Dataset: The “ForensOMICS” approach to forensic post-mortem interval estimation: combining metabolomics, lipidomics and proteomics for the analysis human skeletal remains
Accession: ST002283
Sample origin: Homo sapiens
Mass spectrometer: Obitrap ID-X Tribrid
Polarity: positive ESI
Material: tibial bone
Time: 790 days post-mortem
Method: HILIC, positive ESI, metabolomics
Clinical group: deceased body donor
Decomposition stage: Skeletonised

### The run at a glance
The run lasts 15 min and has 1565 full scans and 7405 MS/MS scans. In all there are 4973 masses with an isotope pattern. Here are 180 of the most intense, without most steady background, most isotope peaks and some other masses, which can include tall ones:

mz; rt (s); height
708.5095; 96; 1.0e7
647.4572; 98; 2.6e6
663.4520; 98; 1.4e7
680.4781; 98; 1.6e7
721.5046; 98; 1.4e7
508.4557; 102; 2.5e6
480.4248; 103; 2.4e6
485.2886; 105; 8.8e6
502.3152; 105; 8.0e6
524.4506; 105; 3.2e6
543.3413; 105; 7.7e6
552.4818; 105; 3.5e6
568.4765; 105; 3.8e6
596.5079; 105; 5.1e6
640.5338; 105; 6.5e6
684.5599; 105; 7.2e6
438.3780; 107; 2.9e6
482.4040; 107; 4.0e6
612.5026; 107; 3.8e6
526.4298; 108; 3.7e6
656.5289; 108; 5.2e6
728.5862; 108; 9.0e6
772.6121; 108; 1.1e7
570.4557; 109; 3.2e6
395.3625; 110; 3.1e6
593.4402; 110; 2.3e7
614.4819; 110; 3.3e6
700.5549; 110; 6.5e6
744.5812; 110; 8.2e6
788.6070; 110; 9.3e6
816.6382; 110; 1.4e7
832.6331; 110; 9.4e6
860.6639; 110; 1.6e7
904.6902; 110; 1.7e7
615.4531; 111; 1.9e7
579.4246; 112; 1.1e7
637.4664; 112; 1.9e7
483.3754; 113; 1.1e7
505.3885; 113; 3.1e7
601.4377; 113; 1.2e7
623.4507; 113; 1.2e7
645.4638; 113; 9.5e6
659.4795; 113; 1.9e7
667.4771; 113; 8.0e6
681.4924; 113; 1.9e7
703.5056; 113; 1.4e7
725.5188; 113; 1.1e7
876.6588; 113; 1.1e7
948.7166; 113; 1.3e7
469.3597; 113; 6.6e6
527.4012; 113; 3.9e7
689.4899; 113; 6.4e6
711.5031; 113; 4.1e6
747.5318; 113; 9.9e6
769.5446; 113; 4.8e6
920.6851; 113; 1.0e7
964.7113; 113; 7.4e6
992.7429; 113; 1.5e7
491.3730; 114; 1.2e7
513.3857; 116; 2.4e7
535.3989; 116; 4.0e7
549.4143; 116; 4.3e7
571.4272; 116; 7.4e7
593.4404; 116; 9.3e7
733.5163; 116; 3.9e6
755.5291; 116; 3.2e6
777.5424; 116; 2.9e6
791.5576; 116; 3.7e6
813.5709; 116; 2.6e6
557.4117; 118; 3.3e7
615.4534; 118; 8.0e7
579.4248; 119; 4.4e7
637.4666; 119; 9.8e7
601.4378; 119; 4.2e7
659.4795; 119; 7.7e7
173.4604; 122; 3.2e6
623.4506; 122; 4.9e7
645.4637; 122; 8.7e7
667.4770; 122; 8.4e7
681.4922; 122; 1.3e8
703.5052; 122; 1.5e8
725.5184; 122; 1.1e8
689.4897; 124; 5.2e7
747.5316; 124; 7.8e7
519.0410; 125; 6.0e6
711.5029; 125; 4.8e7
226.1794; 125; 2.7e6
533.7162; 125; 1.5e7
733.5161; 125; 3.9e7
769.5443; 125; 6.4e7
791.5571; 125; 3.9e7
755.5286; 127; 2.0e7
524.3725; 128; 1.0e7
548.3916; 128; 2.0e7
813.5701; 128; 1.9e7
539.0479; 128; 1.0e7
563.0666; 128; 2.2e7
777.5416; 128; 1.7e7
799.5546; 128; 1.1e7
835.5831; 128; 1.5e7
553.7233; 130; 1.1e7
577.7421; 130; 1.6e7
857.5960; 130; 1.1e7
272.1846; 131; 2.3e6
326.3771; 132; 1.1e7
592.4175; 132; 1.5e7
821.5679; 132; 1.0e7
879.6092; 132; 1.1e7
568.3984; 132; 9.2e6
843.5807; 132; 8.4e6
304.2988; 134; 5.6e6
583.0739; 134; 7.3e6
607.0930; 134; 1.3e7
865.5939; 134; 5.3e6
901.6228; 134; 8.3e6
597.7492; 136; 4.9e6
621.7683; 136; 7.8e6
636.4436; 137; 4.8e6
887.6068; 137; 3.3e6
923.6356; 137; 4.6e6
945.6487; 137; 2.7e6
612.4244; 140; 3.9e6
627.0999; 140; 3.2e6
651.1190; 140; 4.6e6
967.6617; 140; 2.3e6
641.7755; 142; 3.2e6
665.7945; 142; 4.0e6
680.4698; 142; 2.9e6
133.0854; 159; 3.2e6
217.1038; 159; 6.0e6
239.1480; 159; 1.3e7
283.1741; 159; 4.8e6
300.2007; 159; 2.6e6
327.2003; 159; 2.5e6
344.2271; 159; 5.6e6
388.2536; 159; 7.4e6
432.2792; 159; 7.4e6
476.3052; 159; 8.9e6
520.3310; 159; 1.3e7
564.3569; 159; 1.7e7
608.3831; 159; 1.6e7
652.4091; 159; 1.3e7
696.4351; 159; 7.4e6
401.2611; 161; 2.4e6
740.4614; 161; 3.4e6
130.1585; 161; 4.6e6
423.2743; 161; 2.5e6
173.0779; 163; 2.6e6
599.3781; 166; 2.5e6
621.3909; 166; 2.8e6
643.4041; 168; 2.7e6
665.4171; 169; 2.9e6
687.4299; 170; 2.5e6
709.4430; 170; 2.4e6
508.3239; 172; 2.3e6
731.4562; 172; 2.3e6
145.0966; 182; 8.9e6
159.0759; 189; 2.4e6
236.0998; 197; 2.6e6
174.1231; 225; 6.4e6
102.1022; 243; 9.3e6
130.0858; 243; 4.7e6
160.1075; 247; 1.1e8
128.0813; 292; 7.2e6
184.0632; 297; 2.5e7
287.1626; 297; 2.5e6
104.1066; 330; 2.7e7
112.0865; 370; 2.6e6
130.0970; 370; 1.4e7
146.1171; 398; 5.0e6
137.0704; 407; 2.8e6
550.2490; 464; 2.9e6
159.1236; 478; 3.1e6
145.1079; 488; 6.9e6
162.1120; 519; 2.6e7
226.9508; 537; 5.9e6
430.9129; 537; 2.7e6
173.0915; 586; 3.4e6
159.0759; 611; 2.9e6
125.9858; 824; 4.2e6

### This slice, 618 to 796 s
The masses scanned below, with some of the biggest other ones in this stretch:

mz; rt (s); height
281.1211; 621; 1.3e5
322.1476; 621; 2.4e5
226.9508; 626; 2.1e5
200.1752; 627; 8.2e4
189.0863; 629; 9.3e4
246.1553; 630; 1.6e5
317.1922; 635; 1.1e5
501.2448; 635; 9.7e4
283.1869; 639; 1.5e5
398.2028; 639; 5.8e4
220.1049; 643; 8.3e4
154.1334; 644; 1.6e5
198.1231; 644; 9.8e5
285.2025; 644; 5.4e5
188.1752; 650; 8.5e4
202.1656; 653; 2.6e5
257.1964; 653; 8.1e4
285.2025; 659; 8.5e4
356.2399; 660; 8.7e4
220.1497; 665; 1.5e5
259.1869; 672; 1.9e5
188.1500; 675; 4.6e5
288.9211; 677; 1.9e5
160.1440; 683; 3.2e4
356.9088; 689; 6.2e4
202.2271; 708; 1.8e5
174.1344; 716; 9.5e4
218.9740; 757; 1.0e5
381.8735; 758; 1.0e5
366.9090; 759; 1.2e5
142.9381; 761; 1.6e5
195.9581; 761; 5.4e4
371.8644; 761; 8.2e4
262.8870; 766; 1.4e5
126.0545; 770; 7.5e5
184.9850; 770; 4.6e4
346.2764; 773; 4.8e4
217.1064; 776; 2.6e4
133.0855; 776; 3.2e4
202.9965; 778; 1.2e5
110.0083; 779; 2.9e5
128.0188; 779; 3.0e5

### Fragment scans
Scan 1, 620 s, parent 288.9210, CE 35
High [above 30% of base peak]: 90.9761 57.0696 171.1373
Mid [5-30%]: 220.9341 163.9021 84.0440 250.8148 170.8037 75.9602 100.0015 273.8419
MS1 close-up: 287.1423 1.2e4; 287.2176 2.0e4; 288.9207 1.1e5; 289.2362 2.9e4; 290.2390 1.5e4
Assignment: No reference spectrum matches. No confident formula.

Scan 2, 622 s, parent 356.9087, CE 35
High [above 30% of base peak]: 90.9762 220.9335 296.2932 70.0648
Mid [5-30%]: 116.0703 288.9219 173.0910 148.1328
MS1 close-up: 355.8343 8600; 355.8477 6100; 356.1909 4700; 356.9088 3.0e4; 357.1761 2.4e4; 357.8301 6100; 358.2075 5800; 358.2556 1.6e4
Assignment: Reads as inorganic or metal-containing ion. This scan alone may not settle the call. Confidence 0.78.

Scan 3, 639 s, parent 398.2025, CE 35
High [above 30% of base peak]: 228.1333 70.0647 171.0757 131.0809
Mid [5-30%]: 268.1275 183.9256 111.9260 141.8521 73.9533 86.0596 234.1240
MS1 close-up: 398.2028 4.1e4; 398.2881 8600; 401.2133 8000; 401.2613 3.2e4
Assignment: Ion C17H28N5O6+, likely [M+H]+ of C17H27N5O6; structure open. Confidence 0.93. Likely class: Carboxylic acids and derivatives.
Fragment ions:
- 70.0647 C4H8N+
- 86.0596 C4H8NO+
- 131.0809 C5H11N2O2+
- 171.0757 C7H11N2O3+
- 228.1333 C10H18N3O3+
- 234.1240 C14H18O3+•
- 268.1275 C12H18N3O4+

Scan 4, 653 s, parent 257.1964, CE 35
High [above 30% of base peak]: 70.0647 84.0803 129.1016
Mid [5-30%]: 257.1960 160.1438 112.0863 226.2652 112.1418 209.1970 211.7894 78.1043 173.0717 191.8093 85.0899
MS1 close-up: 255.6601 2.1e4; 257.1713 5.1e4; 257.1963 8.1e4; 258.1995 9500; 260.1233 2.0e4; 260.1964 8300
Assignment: Ion formula C12H25N4O2+; adduct and structure open. Confidence 1.00. Likely class: Carboxylic acids and derivatives.
Fragment ions:
- 70.0647 C4H8N+
- 84.0803 C5H10N+
- 112.0863 C5H10N3+
- 129.1016 C6H13N2O+
- 160.1438 C7H18N3O+
- 257.1960 precursor

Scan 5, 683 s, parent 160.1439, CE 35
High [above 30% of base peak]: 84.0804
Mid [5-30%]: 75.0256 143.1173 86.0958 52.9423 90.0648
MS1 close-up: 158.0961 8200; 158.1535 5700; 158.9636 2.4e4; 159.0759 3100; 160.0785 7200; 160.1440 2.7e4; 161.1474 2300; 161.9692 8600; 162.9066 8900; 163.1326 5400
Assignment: Ion formula C7H18N3O+; adduct and structure open. Confidence 1.00.
Fragment ions:
- 84.0804 C5H10N+
- 86.0958 C5H12N+
- 143.1173 C7H15N2O+

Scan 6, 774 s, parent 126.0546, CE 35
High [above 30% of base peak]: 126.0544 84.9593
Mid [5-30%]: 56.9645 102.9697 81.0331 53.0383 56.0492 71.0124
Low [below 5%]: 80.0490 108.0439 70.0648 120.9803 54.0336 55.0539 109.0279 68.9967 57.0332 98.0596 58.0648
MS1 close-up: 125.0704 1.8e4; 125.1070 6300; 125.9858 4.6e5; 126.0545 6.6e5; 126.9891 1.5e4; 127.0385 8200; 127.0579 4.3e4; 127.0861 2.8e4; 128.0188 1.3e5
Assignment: Ion C6H8NO2+, likely [M+H]+ of C6H7NO2; structure open.

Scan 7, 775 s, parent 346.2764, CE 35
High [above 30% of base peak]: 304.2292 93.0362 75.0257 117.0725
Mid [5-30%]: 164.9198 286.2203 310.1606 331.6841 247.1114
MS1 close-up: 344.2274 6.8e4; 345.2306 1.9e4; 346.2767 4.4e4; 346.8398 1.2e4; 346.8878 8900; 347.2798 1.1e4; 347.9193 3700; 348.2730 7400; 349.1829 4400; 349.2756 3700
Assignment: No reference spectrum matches. Candidate ion formulas, none certain: C19H40NO2S+ 0.26. Losses from the precursor: C3H6 to 304.2292.

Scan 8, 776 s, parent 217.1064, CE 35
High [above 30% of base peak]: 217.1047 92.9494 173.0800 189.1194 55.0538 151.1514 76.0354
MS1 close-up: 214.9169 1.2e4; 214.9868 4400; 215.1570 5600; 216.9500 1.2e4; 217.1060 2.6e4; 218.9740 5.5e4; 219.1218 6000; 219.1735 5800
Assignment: Best ion formula, uncertain: C10H17O5+. This scan alone may not settle the call. Much of the strong signal is not assigned to this ion.

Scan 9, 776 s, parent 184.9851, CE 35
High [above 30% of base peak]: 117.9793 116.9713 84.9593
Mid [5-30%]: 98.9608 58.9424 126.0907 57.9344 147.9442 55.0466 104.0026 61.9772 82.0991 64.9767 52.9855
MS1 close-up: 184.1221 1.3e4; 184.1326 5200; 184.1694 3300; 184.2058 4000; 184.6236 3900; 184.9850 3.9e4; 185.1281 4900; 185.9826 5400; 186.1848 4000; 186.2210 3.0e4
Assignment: Reads as inorganic or metal-containing ion. Confidence 0.65.

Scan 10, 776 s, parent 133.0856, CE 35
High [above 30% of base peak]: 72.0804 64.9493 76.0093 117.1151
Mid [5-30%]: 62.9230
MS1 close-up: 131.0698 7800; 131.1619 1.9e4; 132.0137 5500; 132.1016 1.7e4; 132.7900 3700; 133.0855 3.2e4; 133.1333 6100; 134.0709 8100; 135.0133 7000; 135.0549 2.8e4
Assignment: Ion formula C6H13O3+; adduct and structure open. This scan alone may not settle the call. Much of the strong signal is not assigned to this ion.

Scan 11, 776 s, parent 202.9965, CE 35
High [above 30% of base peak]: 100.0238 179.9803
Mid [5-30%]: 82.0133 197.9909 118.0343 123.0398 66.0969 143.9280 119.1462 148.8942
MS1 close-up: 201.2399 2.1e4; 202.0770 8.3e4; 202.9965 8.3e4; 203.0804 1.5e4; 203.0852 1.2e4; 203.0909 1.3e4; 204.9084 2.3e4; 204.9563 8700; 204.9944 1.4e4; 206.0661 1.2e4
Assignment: Reads as magnesium adduct ion (MgC4H7N2O4S+). Confidence 0.50.

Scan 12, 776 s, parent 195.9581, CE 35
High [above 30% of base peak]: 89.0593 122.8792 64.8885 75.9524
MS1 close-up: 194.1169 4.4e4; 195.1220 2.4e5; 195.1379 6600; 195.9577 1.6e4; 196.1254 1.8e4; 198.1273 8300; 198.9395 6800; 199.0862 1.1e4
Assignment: Reads as inorganic or metal-containing ion. Confidence 0.65. The spectrum may be mixed.

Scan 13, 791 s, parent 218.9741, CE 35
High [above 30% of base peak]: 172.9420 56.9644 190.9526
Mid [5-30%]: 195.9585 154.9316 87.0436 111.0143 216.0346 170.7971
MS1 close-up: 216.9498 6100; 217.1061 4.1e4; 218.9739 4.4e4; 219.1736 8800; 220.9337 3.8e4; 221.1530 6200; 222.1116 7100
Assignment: Reads as inorganic or metal-containing ion. Confidence 0.80.

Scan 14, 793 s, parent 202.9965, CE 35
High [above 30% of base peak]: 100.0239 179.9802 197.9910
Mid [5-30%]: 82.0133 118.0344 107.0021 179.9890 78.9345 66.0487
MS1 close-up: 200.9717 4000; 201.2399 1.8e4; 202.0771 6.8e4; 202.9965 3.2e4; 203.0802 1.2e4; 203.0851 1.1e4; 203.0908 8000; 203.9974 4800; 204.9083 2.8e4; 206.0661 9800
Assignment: Reads as magnesium adduct ion (MgC4H7N2O4S+). Confidence 0.50.

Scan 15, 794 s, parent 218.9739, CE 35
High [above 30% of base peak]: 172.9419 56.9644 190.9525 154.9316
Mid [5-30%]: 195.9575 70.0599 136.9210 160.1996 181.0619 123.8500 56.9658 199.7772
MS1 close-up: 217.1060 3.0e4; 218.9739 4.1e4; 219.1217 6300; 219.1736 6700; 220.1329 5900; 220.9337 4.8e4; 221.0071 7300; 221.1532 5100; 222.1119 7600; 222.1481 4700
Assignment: Reads as inorganic or metal-containing ion. Confidence 0.80.

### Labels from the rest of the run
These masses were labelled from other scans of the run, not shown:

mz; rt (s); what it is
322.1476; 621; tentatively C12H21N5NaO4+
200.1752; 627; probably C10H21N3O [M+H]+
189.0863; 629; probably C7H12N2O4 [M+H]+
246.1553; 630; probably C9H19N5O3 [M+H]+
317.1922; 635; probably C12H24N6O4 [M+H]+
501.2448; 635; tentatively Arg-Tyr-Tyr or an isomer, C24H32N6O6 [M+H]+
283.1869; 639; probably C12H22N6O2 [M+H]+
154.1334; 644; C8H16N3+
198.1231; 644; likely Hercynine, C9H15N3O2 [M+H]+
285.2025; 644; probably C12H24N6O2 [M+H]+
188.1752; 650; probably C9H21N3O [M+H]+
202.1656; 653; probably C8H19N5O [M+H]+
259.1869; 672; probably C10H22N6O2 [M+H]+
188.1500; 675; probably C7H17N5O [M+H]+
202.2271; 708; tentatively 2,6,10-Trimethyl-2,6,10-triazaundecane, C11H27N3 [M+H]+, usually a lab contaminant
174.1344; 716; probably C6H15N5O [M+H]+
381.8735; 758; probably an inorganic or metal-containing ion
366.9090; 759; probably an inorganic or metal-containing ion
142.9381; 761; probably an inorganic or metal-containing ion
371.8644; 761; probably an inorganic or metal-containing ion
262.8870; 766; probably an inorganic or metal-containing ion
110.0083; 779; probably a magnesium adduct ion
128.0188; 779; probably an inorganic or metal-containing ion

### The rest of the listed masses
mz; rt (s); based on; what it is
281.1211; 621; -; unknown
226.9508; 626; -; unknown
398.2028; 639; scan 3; probably C17H27N5O6 [M+H]+
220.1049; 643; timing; probably [M+Na]+ of the molecule that gives 198.1231 (likely Hercynine)
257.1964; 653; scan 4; C12H25N4O2+
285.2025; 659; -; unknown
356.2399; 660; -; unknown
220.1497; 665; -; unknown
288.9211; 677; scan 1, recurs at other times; unknown (perhaps background, or a peak's tail)
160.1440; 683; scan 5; C7H18N3O+
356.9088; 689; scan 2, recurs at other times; probably an inorganic or metal-containing ion (perhaps background, or a peak's tail)
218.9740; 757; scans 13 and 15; probably an inorganic or metal-containing ion
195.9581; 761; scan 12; probably an inorganic or metal-containing ion
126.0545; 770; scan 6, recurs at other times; probably C6H7NO2 [M+H]+ (perhaps background, or a peak's tail)
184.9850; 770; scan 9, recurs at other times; probably an inorganic or metal-containing ion (perhaps background, or a peak's tail)
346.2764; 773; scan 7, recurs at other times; unknown (perhaps background, or a peak's tail)
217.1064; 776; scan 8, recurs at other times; tentatively C10H17O5+ (the spectrum may be mixed) (perhaps background, or a peak's tail)
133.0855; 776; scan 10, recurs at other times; probably C6H13O3+ (the spectrum may be mixed) (perhaps background, or a peak's tail)
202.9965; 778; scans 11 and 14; probably a magnesium adduct ion

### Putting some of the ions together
- At 644 s, 2 masses probably come from one molecule, likely Hercynine (C9H15N3O2): 198.1231 [M+H]+ and 220.1049 [M+Na]+.